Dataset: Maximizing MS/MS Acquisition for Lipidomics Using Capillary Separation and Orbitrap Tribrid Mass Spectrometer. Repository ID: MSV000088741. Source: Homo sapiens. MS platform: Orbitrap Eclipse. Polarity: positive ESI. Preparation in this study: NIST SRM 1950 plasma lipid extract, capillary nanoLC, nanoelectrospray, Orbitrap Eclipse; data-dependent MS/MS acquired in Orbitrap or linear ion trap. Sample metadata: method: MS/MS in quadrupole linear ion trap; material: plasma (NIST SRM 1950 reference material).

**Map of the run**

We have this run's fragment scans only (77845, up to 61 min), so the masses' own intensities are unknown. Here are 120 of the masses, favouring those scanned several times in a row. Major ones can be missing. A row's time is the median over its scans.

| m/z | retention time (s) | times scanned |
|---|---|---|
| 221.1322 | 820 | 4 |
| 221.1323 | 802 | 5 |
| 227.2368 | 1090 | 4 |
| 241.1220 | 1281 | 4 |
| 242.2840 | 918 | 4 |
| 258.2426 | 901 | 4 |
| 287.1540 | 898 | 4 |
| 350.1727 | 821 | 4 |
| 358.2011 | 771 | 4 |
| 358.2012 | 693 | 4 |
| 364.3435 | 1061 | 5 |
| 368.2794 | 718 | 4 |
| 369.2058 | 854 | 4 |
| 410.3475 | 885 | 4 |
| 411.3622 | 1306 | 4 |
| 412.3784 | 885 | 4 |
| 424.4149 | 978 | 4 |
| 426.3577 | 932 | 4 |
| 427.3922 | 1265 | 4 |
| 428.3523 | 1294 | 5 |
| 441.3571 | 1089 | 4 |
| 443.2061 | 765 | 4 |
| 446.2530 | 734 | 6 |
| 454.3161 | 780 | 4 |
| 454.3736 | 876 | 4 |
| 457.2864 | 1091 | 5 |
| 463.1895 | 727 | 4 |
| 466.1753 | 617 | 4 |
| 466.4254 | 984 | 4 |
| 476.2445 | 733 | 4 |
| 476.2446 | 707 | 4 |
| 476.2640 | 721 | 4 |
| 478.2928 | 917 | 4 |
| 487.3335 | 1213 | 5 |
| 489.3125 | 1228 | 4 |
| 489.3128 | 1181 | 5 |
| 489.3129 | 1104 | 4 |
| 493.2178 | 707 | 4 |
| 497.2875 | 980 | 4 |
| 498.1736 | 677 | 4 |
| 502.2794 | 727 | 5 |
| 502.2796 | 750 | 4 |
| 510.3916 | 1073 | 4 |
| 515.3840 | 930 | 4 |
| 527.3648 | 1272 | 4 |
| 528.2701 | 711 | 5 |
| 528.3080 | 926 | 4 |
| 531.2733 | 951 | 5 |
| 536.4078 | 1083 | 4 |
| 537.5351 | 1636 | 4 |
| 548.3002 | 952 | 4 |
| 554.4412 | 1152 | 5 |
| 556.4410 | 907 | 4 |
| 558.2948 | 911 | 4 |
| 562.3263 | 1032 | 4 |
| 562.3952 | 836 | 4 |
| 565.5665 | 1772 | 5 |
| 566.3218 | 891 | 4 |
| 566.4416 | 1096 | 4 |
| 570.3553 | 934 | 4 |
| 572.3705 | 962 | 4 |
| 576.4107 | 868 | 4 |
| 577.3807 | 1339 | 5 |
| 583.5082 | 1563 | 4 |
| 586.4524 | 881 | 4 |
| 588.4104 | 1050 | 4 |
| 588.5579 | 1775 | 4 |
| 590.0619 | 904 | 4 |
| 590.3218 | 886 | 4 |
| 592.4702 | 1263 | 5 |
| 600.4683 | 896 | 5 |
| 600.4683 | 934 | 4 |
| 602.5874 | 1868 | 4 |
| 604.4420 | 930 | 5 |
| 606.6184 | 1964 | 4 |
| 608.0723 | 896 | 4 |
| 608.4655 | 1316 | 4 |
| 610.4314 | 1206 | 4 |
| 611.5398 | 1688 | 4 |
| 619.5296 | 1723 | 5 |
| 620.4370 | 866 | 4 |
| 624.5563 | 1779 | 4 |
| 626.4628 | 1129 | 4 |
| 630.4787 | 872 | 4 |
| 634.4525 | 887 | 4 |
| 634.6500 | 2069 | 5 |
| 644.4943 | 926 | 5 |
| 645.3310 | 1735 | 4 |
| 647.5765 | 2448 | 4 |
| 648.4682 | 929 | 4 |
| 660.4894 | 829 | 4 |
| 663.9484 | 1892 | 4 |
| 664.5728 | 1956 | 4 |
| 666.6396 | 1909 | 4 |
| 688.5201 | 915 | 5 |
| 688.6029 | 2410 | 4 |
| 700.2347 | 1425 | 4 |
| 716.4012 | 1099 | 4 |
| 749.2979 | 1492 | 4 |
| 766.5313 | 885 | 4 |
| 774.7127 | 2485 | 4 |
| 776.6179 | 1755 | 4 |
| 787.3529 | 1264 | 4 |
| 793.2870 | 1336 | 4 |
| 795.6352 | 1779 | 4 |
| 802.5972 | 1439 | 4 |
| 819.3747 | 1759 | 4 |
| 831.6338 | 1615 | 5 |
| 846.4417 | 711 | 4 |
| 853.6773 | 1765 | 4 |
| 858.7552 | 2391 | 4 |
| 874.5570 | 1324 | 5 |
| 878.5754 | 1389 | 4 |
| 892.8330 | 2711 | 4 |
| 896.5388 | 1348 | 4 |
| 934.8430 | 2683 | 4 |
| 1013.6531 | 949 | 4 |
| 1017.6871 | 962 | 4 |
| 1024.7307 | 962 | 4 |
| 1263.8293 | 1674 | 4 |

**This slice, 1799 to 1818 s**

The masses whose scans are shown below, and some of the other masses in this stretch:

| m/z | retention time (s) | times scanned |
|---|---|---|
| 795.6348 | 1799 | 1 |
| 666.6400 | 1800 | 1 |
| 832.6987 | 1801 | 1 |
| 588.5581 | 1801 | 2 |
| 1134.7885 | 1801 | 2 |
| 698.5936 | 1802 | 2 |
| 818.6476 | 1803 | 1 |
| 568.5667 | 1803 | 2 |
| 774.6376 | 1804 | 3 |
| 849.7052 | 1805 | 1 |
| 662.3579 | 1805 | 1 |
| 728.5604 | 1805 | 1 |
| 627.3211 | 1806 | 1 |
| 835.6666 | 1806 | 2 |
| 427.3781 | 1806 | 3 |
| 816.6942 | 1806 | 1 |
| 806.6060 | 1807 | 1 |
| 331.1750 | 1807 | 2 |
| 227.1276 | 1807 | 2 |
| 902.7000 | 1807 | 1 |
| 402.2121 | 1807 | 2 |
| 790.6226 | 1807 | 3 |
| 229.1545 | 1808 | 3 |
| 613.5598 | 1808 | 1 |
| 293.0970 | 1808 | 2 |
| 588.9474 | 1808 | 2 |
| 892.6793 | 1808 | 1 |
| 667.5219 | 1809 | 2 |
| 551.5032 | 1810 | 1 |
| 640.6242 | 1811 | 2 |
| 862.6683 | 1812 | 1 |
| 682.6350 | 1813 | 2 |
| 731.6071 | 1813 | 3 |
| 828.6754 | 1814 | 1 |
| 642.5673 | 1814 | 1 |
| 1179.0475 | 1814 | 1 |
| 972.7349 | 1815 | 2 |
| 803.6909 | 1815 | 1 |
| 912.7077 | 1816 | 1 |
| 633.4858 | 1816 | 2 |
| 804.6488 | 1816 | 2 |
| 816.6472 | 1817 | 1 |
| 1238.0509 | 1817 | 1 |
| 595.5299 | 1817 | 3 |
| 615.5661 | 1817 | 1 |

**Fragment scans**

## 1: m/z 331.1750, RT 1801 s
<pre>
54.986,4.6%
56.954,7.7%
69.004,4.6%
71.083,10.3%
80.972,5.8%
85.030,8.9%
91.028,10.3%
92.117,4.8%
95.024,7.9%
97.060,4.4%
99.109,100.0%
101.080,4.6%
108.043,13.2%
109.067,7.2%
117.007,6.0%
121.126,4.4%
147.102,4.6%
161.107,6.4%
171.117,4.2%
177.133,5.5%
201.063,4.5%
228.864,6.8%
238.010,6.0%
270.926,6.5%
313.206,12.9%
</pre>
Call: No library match. No confident formula.

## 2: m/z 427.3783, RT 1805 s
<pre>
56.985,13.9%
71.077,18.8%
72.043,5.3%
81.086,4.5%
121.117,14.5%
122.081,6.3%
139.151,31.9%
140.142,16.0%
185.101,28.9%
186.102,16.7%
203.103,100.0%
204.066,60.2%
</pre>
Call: Ion formula C26H51O4+; adduct and structure open. A better scan would help confirm this. Some main peaks are unassigned, so the spectrum may be mixed.

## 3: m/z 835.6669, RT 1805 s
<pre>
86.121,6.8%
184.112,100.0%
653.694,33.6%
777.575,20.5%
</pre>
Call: Ion C47H93N2NaO6P+, likely [M+Na]+ of C47H93N2O6P; structure open. Class: Sphingolipids. A better scan would help confirm this.
Peaks: 184.112 C13H14N+

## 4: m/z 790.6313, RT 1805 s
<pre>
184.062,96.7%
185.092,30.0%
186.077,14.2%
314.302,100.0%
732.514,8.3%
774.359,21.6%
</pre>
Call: Tentative composition C44H89NO8P+.

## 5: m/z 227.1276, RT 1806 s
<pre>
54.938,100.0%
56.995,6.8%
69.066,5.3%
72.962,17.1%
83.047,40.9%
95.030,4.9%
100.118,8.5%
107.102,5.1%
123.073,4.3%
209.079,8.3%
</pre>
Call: Ion formula C12H19O4+; adduct and structure open. A better scan would help confirm this. Some main peaks are unassigned, so the spectrum may be mixed.

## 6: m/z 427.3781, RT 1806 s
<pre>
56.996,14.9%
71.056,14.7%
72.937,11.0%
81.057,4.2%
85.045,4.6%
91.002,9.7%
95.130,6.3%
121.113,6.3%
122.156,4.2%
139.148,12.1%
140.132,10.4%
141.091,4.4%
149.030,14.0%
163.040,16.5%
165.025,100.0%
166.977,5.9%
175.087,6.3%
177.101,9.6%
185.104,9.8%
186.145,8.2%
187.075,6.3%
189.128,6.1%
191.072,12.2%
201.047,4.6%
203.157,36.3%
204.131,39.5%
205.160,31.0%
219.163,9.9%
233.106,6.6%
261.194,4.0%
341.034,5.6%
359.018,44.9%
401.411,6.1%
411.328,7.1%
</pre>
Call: Tentative composition C26H51O4+. A better scan would help confirm this. Some main peaks are unassigned, so the spectrum may be mixed.

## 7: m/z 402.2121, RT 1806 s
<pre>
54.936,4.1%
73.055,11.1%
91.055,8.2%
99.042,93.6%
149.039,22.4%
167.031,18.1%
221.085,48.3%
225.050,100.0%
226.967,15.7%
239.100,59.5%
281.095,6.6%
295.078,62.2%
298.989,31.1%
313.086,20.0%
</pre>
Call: Likely siloxane background ion. A better scan would help confirm this.

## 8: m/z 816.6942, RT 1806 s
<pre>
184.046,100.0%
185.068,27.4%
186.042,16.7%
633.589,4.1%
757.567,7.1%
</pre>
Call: Tentative composition C46H95N3O6P+. Another ion of the same compound would help confirm this.

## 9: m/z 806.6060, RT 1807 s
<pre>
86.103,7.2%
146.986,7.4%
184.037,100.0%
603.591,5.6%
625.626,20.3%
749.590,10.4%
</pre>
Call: Tentative composition C47H85NO7P+.
Peaks: 184.037 C4H11NO5P+; 625.626 C44H81O+

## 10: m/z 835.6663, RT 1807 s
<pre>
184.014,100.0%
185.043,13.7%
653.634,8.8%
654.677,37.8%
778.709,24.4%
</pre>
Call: Ion formula C47H93N2NaO6P+; adduct and structure open. A better scan would help confirm this.

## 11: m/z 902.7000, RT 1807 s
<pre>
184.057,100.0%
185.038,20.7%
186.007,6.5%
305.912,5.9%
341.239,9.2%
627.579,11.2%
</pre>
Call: Tentative composition C54H97NO7P+. A better scan would help confirm this.

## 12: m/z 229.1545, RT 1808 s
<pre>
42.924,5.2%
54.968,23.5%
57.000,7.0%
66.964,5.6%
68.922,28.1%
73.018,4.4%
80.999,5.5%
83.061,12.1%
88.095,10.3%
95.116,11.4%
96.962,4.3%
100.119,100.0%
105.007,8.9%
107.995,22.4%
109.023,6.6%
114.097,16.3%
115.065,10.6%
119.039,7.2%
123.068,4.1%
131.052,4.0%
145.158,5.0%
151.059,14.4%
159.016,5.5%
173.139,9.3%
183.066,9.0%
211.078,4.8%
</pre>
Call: Tentative composition C11H21N2O3+. A better scan would help confirm this.

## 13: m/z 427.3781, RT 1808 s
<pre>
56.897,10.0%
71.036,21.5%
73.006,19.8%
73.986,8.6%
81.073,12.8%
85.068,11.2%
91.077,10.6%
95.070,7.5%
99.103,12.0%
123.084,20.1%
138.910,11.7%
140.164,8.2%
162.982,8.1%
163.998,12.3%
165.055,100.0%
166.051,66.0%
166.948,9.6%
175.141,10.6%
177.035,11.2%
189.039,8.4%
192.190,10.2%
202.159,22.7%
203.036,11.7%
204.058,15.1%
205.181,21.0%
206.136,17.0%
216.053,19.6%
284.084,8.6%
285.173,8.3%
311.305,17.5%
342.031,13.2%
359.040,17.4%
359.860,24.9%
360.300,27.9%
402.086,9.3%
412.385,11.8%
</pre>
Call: Tentative composition C26H51O4+. Some main peaks are unassigned, so the spectrum may be mixed.

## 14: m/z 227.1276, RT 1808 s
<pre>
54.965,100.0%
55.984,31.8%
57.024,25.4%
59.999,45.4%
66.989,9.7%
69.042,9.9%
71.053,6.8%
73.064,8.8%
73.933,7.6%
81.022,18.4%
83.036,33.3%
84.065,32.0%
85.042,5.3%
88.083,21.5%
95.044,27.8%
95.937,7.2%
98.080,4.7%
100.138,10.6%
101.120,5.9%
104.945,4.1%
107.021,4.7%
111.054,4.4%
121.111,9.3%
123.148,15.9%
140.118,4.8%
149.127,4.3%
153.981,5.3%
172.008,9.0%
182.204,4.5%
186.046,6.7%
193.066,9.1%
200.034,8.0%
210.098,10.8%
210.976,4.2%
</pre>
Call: Ion formula C12H19O4+; adduct and structure open. A better scan would help confirm this. Some main peaks are unassigned, so the spectrum may be mixed.

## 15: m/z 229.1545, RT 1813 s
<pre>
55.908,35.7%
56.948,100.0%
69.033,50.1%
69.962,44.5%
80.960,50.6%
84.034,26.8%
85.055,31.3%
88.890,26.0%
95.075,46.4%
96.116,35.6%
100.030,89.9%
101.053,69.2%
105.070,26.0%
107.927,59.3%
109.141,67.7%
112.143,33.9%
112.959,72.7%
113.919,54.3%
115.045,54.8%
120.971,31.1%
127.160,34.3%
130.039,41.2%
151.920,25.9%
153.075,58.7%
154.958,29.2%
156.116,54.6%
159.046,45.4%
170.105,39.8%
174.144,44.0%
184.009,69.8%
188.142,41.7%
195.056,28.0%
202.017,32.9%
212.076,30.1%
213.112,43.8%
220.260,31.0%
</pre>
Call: Tentative composition C11H21N2O3+. A better scan would help confirm this. Some main peaks are unassigned, so the spectrum may be mixed.

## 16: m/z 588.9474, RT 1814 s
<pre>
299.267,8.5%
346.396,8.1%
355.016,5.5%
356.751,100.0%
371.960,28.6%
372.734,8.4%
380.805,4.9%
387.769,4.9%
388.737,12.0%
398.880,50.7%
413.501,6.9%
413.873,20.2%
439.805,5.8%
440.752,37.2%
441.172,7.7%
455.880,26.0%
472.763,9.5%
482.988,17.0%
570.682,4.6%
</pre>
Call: Likely inorganic or metal-containing ion.

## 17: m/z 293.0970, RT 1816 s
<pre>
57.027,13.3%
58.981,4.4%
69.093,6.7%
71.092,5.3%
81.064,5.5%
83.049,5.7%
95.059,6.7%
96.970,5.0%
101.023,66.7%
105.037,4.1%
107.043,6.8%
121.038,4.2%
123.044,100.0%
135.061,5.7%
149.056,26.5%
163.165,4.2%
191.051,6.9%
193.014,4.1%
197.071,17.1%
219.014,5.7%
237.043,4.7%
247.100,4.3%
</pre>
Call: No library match. No confident formula.

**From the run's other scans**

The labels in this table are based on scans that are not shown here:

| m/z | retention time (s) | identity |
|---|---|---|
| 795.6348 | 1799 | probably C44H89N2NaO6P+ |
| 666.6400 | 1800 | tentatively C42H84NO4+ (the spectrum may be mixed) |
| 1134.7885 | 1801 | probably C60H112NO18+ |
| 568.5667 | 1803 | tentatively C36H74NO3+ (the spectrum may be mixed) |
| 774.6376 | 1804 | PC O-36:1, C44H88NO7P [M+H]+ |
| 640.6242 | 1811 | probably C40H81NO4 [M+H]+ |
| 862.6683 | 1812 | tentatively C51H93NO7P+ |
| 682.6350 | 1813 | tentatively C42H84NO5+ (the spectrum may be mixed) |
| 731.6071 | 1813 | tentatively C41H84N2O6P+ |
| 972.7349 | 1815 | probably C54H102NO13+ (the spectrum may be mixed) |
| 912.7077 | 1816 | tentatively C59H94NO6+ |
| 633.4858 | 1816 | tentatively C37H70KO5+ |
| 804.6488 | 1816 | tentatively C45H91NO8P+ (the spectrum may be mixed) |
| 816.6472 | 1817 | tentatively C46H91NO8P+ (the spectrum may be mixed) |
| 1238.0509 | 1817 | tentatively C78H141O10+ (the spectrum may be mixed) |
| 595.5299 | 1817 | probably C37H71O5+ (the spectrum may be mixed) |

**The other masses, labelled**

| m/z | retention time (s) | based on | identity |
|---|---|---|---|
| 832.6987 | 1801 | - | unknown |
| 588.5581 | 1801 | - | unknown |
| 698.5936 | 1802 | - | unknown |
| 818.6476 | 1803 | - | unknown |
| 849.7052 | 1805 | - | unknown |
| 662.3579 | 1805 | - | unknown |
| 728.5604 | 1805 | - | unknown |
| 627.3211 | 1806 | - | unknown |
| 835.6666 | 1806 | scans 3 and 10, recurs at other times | probably C47H93N2O6P [M+Na]+ (perhaps background, or a peak's tail) |
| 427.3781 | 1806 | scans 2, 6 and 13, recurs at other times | probably C26H51O4+ (the spectrum may be mixed) (perhaps background, or a peak's tail) |
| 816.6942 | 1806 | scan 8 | tentatively C46H95N3O6P+ |
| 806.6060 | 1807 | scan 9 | tentatively C47H85NO7P+ |
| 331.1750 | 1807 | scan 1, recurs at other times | unknown (perhaps background, or a peak's tail) |
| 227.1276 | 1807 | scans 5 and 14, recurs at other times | probably C12H19O4+ (the spectrum may be mixed) (perhaps background, or a peak's tail) |
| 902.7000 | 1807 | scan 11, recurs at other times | tentatively C54H97NO7P+ (perhaps background, or a peak's tail) |
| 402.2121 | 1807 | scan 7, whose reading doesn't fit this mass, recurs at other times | unknown (perhaps background, or a peak's tail) |
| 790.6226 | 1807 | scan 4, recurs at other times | tentatively C44H89NO8P+ (perhaps background, or a peak's tail) |
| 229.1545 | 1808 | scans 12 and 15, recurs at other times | tentatively C11H21N2O3+ (perhaps background, or a peak's tail) |
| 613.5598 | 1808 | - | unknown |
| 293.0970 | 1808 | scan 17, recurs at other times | unknown (perhaps background, or a peak's tail) |
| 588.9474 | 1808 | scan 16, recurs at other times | probably an inorganic or metal-containing ion (perhaps background, or a peak's tail) |
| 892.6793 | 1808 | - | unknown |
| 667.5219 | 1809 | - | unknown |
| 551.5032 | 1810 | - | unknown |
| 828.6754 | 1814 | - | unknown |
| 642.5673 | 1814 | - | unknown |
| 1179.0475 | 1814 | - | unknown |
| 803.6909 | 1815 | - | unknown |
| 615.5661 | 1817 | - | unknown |